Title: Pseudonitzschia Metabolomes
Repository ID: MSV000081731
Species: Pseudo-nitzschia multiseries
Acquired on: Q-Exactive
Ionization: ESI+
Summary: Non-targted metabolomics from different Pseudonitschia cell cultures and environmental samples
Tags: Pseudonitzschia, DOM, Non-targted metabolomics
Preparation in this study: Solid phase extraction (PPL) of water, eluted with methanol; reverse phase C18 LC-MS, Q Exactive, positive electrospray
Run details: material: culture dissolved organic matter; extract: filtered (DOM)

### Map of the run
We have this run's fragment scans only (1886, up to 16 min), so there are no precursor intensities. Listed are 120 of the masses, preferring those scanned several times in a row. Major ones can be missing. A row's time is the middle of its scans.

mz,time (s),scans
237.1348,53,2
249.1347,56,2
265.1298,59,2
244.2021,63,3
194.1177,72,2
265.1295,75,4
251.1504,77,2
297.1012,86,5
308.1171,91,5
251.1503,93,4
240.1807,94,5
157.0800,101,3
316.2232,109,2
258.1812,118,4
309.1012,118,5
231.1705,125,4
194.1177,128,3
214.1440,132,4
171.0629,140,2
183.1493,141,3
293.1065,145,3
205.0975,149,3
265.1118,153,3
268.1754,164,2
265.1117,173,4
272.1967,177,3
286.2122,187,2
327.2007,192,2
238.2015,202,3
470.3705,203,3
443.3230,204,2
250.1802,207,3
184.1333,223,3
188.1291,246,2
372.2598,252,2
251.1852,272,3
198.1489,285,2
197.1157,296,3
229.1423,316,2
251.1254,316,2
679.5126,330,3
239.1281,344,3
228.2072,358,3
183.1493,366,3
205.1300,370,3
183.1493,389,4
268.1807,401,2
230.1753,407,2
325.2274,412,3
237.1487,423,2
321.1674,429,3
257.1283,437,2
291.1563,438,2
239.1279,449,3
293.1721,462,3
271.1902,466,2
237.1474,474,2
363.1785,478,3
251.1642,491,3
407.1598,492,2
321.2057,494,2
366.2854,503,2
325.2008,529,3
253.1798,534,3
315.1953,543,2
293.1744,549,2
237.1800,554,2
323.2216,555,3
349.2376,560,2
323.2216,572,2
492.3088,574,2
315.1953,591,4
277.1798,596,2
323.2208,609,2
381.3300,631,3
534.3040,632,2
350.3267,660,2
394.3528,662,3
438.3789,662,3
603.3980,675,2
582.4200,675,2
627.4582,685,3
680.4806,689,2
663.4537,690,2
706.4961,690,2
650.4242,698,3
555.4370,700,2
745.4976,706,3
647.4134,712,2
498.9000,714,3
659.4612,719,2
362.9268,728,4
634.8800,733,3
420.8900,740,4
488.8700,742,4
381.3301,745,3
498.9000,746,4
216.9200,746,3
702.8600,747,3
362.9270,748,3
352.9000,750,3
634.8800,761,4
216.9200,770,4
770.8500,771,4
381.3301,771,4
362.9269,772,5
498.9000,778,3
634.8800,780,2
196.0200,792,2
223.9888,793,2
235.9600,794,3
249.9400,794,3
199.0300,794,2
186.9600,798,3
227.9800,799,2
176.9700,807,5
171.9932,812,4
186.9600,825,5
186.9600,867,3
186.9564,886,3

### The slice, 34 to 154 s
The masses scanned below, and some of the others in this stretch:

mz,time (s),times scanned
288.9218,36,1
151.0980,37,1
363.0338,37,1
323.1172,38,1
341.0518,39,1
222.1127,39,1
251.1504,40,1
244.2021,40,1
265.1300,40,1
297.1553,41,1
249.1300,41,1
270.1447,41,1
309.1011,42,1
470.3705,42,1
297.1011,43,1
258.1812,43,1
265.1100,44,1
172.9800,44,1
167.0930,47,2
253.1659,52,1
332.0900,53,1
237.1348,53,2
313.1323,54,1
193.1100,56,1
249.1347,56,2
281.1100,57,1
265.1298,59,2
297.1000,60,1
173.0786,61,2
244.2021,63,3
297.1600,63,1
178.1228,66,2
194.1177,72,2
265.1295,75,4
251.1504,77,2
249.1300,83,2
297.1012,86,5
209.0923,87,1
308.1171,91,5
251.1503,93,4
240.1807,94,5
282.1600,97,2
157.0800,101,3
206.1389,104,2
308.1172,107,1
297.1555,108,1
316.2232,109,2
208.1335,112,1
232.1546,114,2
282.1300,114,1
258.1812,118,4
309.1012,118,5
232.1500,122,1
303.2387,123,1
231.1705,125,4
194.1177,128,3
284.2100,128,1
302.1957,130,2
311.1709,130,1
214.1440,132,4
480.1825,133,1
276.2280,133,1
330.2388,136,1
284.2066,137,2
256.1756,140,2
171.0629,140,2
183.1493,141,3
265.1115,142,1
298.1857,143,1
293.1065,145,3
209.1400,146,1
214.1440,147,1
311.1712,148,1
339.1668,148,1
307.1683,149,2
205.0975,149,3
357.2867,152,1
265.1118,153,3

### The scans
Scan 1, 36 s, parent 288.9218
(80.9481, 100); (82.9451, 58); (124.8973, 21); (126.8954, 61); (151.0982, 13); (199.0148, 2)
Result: Reads as inorganic or metal-containing ion. (p = 0.80)

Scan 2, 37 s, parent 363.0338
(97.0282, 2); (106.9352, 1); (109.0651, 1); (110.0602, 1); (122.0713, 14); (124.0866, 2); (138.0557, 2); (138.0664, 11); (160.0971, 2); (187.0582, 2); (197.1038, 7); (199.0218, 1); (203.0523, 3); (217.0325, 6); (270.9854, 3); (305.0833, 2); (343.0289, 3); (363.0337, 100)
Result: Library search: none. No confident formula. Losses from the precursor: HF to 343.0289. Small ions: 138.0664 C6H8N3O+, 138.0557 C7H8NO2+, 124.0866 C6H10N3+, 122.0713 C6H8N3+, 97.0282 C5H5O2+.

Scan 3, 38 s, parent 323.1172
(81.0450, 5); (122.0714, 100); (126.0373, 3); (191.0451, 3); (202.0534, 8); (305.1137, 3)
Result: Fragment formulas: 202.0534 C8H12NO3S+, 122.0714 C6H8N3+, 81.0450 C4H5N2+. Tentatively Cc1ncc(C[n+]2csc(CCOC(=O)CO)c2C)c(N)n1 (C14H19N4O3S, [M]+). (p = 0.50). Likely class: Diazines.
Structure candidates for C14H19N4O3S [M]+, most likely first: Cc1ncc(C[n+]2csc(CCOC(=O)CO)c2C)c(N)n1 (0.50) | none of these (0.50)

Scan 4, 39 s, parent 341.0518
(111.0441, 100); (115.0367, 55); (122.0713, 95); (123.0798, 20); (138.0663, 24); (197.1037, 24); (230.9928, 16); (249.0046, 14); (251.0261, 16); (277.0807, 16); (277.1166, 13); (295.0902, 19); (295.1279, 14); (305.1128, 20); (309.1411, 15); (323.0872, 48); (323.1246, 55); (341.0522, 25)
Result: Fragments: 123.0798 C8H11O+, 115.0367 C3H8NaO3+, 111.0441 C6H7O2+. [M+Na]+ of C9H18O10S; a weak lead is O=S(=O)(O)CC1OC(OCC(O)CO)C(O)C(O)C1O or something close to it.

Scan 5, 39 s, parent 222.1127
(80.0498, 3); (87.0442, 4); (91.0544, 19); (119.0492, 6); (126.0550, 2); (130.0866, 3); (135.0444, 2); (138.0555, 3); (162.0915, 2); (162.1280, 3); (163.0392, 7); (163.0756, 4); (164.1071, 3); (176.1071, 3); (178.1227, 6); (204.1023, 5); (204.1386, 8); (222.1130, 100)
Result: Likely formula C12H15NO3 ([M+H]+, ion C12H16NO3+). (p = 0.72)

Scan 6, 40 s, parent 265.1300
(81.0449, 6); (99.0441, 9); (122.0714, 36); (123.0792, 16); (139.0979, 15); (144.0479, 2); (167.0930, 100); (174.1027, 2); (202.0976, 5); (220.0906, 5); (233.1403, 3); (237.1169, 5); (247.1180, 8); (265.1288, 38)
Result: Assigned ions: 202.0976 C11H12N3O+, 167.0930 C7H11N4O+, 139.0979 C6H11N4+, 122.0714 C6H8N3+, 99.0441 C5H7O2+, 81.0449 C4H5N2+. Likely formula C12H16N4O3 ([M+H]+, ion C12H17N4O3+). (p = 0.75)

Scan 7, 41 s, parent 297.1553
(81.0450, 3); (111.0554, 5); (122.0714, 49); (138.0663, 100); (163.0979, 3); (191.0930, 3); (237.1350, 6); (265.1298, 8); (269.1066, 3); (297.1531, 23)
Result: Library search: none. Tentative formulas, best first: C13H21N4O4+, score 0.49. Small ions: 138.0663 C6H8N3O+, 122.0714 C6H8N3+.

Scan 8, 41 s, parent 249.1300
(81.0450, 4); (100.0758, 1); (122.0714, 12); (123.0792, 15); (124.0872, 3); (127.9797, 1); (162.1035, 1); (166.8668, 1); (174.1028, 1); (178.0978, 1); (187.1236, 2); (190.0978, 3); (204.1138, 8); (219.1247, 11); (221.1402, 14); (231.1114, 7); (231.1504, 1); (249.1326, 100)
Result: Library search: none. No confident formula. Small ions: 174.1028 C10H12N3+.

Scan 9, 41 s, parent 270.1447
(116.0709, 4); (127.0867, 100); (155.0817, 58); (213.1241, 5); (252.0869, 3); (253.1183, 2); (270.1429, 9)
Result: [M+H]+ of C12H19N3O4; a weak lead is Gly-Pro-Pro, NCC(=O)N1CCCC1C(=O)N1CCCC1C(=O)O or something close to it. (p = 0.52). Likely class: Polypeptides.
Structure candidates for C12H19N3O4 [M+H]+, most likely first: Gly-Pro-Pro, NCC(=O)N1CCCC1C(=O)N1CCCC1C(=O)O (0.44) | none of these (0.56)

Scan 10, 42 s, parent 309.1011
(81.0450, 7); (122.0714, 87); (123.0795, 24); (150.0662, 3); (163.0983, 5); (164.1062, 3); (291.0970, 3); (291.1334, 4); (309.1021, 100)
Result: Assigned product ions: 122.0714 C6H8N3+, 81.0450 C4H5N2+. Tentatively cycotiamine, CC(=C1CCOC(=O)S1)N(C=O)Cc1cnc(C)nc1N (C13H16N4O3S, [M+H]+). (p = 0.53).
Structure candidates for C13H16N4O3S [M+H]+, most likely first: cycotiamine, CC(=C1CCOC(=O)S1)N(C=O)Cc1cnc(C)nc1N (0.53) | none of these (0.47)

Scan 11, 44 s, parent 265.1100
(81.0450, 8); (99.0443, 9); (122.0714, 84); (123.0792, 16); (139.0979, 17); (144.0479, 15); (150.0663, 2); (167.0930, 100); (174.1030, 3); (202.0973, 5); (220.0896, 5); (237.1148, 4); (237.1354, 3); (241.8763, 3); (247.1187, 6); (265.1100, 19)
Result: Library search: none. No confident formula. Small ions: 139.0979 C6H11N4+, 122.0714 C6H8N3+, 99.0443 C5H7O2+, 81.0450 C4H5N2+.

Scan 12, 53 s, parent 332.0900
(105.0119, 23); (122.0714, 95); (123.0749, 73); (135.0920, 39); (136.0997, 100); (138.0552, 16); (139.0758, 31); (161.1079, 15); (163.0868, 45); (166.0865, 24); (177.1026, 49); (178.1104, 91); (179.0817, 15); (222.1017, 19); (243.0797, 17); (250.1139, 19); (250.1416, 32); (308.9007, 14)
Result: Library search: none. No confident formula. Small ions: 166.0865 C9H12NO2+, 139.0758 C8H11O2+, 138.0552 C7H8NO2+, 135.0920 C8H11N2+, 122.0714 C6H8N3+.

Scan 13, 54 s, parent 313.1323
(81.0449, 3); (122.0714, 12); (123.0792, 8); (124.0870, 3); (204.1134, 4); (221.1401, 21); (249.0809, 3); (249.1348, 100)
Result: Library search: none. Tentative formulas, best first: C13H21N4O3S+, score 0.11. Small ions: 122.0714 C6H8N3+.

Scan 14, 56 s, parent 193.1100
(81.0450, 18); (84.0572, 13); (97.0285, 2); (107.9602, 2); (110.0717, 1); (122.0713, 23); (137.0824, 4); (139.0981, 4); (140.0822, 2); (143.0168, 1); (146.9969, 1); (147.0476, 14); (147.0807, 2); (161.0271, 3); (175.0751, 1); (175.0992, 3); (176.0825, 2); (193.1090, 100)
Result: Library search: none. No confident formula. Losses from the precursor: H2O to 175.0992. Small ions: 140.0822 C6H10N3O+, 139.0981 C6H11N4+, 137.0824 C6H9N4+, 122.0713 C6H8N3+, 81.0450 C4H5N2+.

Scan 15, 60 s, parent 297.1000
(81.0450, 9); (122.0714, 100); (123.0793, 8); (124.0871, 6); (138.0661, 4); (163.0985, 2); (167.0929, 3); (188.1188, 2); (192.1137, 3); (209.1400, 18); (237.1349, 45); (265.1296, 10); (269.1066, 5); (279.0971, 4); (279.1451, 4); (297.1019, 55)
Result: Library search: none. No confident formula. Small ions: 124.0871 C6H10N3+, 122.0714 C6H8N3+, 81.0450 C4H5N2+.

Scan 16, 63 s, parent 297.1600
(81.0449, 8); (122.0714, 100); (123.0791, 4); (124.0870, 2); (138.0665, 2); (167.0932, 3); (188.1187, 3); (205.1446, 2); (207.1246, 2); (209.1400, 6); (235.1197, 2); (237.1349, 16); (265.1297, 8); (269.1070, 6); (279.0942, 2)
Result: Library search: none. No confident formula. Small ions: 122.0714 C6H8N3+, 81.0449 C4H5N2+.

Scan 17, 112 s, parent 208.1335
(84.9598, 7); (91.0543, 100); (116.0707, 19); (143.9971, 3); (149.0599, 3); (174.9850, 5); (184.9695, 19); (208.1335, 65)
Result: Likely formula C12H18NO2 ([M]+, ion C12H18NO2+). (p = 0.75).
Structure candidates for C12H18NO2 [M]+, most likely first: CC(=O)OC[N+](C)(C)Cc1ccccc1 (in silico) (0.18) | none of these (0.82)

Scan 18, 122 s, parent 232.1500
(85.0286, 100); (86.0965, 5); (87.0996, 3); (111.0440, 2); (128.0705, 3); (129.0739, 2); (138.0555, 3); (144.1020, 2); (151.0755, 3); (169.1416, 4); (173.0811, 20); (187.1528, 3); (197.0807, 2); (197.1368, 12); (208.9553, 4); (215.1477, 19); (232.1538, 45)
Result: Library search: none. No confident formula.

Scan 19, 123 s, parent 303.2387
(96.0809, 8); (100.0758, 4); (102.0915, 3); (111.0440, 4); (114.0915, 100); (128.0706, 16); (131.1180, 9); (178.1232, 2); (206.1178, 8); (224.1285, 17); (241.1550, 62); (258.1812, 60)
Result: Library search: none. Tentative formulas, best first: C14H31N4O3+, score 0.27. Losses from the precursor: C2H7N to 258.1812. Small ions: 131.1180 C6H15N2O+, 128.0706 C6H10NO2+, 114.0915 C6H12NO+, 96.0809 C6H10N+.

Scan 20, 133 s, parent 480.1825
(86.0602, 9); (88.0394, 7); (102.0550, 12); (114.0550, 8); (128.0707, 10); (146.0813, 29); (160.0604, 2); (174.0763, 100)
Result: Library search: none. Tentative formulas, best first: C18H30N3O12+, score 0.84. Top candidate: [M+H]+ of C18H29N3O12. Small ions: 174.0763 C7H12NO4+, 146.0813 C6H12NO3+, 128.0707 C6H10NO2+, 102.0550 C4H8NO2+, 86.0602 C4H8NO+.

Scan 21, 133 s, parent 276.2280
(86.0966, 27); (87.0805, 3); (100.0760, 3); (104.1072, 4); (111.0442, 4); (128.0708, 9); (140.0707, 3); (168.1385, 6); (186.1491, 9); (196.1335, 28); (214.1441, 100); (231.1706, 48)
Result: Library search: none. Tentative formulas, best first: C13H30N3O3+, score 0.26. Losses from the precursor: C2H7N to 231.1706. Small ions: 168.1385 C10H18NO+, 86.0966 C5H12N+. Commonly read as 86.0966 (leucine or isoleucine immonium), though other structures fit.

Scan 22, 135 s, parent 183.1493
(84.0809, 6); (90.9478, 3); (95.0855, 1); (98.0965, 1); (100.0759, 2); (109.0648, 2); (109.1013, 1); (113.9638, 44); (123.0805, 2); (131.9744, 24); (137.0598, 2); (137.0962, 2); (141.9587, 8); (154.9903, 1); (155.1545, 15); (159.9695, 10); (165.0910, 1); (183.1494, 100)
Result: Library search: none. No confident formula. Losses from the precursor: CO to 155.1545. Small ions: 155.1545 C9H19N2+, 123.0805 C8H11O+, 84.0809 C5H10N+.

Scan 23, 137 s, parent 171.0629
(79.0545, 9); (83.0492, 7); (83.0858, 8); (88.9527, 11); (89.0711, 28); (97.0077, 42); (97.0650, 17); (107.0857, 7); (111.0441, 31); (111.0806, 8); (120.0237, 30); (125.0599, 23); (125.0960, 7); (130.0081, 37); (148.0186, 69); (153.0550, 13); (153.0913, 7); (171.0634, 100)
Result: Likely formula C6H12O4 ([M+Na]+, ion C6H12NaO4+).

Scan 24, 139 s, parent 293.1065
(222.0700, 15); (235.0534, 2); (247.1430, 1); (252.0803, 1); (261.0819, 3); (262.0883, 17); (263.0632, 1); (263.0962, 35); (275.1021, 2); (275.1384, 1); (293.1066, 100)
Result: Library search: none. Tentative formulas, best first: C13H17N4O2S+, score 0.87. Top candidate: [M+H]+ of C13H16N4O2S. If C13H17N4O2S+: fragment formulas: 263.0962 C12H15N4OS+, 222.0700 C10H12N3OS+. Losses from the precursor: CH2O to 263.0962.

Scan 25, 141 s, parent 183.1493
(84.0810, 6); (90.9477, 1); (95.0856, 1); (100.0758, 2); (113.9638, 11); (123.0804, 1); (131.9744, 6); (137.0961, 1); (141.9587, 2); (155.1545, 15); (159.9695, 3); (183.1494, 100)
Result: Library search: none. No confident formula. Losses from the precursor: CO to 155.1545. Small ions: 155.1545 C9H19N2+, 123.0804 C8H11O+, 100.0758 C5H10NO+, 95.0856 C7H11+, 84.0810 C5H10N+. Commonly read as 84.0810 (lysine or pipecolate immonium), though other structures fit.

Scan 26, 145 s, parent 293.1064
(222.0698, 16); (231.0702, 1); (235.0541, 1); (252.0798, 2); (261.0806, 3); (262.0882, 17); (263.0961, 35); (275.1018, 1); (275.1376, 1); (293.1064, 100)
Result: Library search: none. Tentative formulas, best first: C13H17N4O2S+, score 0.80. Top candidate: [M+H]+ of C13H16N4O2S. If C13H17N4O2S+: fragments: 263.0961 C12H15N4OS+, 261.0806 C12H13N4OS+, 222.0698 C10H12N3OS+. Losses from the precursor: CH2O to 263.0961.

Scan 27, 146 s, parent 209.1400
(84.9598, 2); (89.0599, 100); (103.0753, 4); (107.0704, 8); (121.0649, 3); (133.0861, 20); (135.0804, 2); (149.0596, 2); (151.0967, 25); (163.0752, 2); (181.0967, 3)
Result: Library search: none. No confident formula. Small ions: 151.0967 C6H15O4+, 133.0861 C6H13O3+, 107.0704 C4H11O3+, 89.0599 C4H9O2+. Commonly read as 133.0861 (polyethylene glycol unit), 89.0599 (polyethylene glycol unit), though other structures fit.

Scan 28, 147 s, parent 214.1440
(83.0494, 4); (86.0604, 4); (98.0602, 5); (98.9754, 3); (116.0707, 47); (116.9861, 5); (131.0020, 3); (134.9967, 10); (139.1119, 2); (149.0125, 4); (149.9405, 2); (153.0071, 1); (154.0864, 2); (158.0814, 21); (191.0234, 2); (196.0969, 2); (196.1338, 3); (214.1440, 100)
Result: Peaks explained: 158.0814 C7H12NO3+, 116.0707 C5H10NO2+, 98.0602 C5H8NO+, 83.0494 C5H7O+. Likely formula C11H19NO3 ([M+H]+, ion C11H20NO3+). (p = 0.86).
Structure candidates for C11H19NO3 [M+H]+, most likely first: 2-(2,2,6,6-tetramethyl-4-oxopiperidin-1-yl)acetic acid, CC1(C)CC(=O)CC(C)(C)N1CC(=O)O (0.31) | none of these (0.69)

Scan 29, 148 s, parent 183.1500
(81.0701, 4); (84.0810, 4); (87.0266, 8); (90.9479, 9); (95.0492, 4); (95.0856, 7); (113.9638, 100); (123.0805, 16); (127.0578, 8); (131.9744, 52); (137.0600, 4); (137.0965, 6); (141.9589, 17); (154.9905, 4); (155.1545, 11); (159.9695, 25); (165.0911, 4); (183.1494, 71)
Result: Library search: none. No confident formula. Losses from the precursor: CO to 155.1545. Small ions: 155.1545 C9H19N2+, 137.0965 C9H13O+, 123.0805 C8H11O+, 95.0856 C7H11+.

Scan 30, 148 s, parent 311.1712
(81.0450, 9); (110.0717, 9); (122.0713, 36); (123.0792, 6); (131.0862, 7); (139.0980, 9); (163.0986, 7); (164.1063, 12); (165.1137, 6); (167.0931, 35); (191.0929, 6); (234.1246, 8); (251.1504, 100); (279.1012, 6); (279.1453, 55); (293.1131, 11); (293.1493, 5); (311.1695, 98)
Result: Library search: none. Tentative formulas, best first: C14H23N4O4+, score 0.41. Losses from the precursor: CH4O to 279.1453, C2H4O2 to 251.1504. Small ions: 167.0931 C7H11N4O+, 139.0980 C6H11N4+, 122.0713 C6H8N3+, 110.0717 C5H8N3+, 81.0450 C4H5N2+.

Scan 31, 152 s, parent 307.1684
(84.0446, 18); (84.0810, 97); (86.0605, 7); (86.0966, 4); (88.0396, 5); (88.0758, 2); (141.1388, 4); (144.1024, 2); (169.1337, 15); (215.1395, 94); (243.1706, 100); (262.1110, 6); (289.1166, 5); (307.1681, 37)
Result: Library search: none. Tentative formulas, best first: C13H27N2O4S+, score 0.76. Top candidate: [M+H]+ of C13H26N2O4S. Small ions: 169.1337 C9H17N2O+, 88.0396 C3H6NO2+, 86.0605 C4H8NO+, 84.0810 C5H10N+, 84.0446 C4H6NO+. Commonly read as 84.0810 (lysine or pipecolate immonium), 84.0446 (glutamate or glutamine fragment), though other structures fit.

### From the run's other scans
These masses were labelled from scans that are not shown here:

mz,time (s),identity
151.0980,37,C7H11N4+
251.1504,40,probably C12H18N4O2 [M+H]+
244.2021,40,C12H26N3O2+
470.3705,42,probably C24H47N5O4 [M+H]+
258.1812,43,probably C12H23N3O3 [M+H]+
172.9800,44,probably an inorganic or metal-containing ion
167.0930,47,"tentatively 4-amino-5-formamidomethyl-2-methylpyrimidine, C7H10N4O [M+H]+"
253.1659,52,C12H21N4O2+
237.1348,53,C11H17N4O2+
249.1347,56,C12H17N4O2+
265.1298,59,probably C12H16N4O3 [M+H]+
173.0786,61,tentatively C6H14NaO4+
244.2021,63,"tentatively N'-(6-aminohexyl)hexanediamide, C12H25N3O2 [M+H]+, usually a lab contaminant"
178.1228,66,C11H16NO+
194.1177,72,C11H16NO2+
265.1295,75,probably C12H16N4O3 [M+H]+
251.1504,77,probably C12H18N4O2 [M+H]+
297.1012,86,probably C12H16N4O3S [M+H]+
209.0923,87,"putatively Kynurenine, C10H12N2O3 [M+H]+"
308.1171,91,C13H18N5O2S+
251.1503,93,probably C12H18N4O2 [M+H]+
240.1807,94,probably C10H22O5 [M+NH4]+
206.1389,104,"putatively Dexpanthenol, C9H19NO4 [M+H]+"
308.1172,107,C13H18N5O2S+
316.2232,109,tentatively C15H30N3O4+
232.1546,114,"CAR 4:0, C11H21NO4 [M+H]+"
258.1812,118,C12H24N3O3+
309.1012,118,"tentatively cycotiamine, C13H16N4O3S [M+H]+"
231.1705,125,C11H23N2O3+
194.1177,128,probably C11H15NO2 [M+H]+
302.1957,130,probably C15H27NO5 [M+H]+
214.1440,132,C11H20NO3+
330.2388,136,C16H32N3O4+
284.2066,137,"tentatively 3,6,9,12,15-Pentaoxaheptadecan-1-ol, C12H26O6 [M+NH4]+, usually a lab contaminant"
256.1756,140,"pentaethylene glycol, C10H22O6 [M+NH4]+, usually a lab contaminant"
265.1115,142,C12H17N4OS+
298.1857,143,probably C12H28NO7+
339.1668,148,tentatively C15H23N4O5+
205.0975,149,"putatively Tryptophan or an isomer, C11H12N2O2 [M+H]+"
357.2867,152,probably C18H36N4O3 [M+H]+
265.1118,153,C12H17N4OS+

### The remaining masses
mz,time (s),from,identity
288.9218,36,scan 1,probably an inorganic or metal-containing ion
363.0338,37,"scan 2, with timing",probably [M+2Na-H]+ of the molecule that gives 341.0518 (tentatively O=S(=O)(O)CC1OC(OCC(O)CO)C(O)C(O)C1O or an isomer)
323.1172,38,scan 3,"tentatively Cc1ncc(C[n+]2csc(CCOC(=O)CO)c2C)c(N)n1, C14H19N4O3S [M]+"
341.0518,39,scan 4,"tentatively O=S(=O)(O)CC1OC(OCC(O)CO)C(O)C(O)C1O or an isomer, C9H18O10S [M+Na]+"
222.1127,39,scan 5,probably C12H15NO3 [M+H]+
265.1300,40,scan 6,probably C12H16N4O3 [M+H]+
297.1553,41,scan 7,unassigned
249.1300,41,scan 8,unassigned
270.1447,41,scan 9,"tentatively Gly-Pro-Pro or an isomer, C12H19N3O4 [M+H]+"
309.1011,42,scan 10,"tentatively cycotiamine, C13H16N4O3S [M+H]+"
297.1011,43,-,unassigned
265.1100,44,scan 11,unassigned
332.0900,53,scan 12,unassigned
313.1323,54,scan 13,unassigned
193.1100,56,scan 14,unassigned
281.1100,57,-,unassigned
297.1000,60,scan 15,unassigned
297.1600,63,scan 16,unassigned
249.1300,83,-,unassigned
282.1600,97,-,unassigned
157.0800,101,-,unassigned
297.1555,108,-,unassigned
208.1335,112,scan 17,probably C12H18NO2 [M]+
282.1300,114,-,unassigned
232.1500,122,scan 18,unassigned
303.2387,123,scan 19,unassigned
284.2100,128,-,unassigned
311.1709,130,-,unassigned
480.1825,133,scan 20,unassigned
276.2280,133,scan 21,unassigned
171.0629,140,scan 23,probably C6H12O4 [M+Na]+
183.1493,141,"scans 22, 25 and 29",unassigned
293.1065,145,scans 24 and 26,unassigned
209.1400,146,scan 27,unassigned
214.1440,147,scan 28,probably C11H19NO3 [M+H]+
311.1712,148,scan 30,unassigned
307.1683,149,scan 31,unassigned

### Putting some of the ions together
- At 39 s, 2 masses probably come from one molecule, tentatively O=S(=O)(O)CC1OC(OCC(O)CO)C(O)C(O)C1O or an isomer (C9H18O10S): 341.0518 [M+Na]+ and 363.0338 [M+2Na-H]+.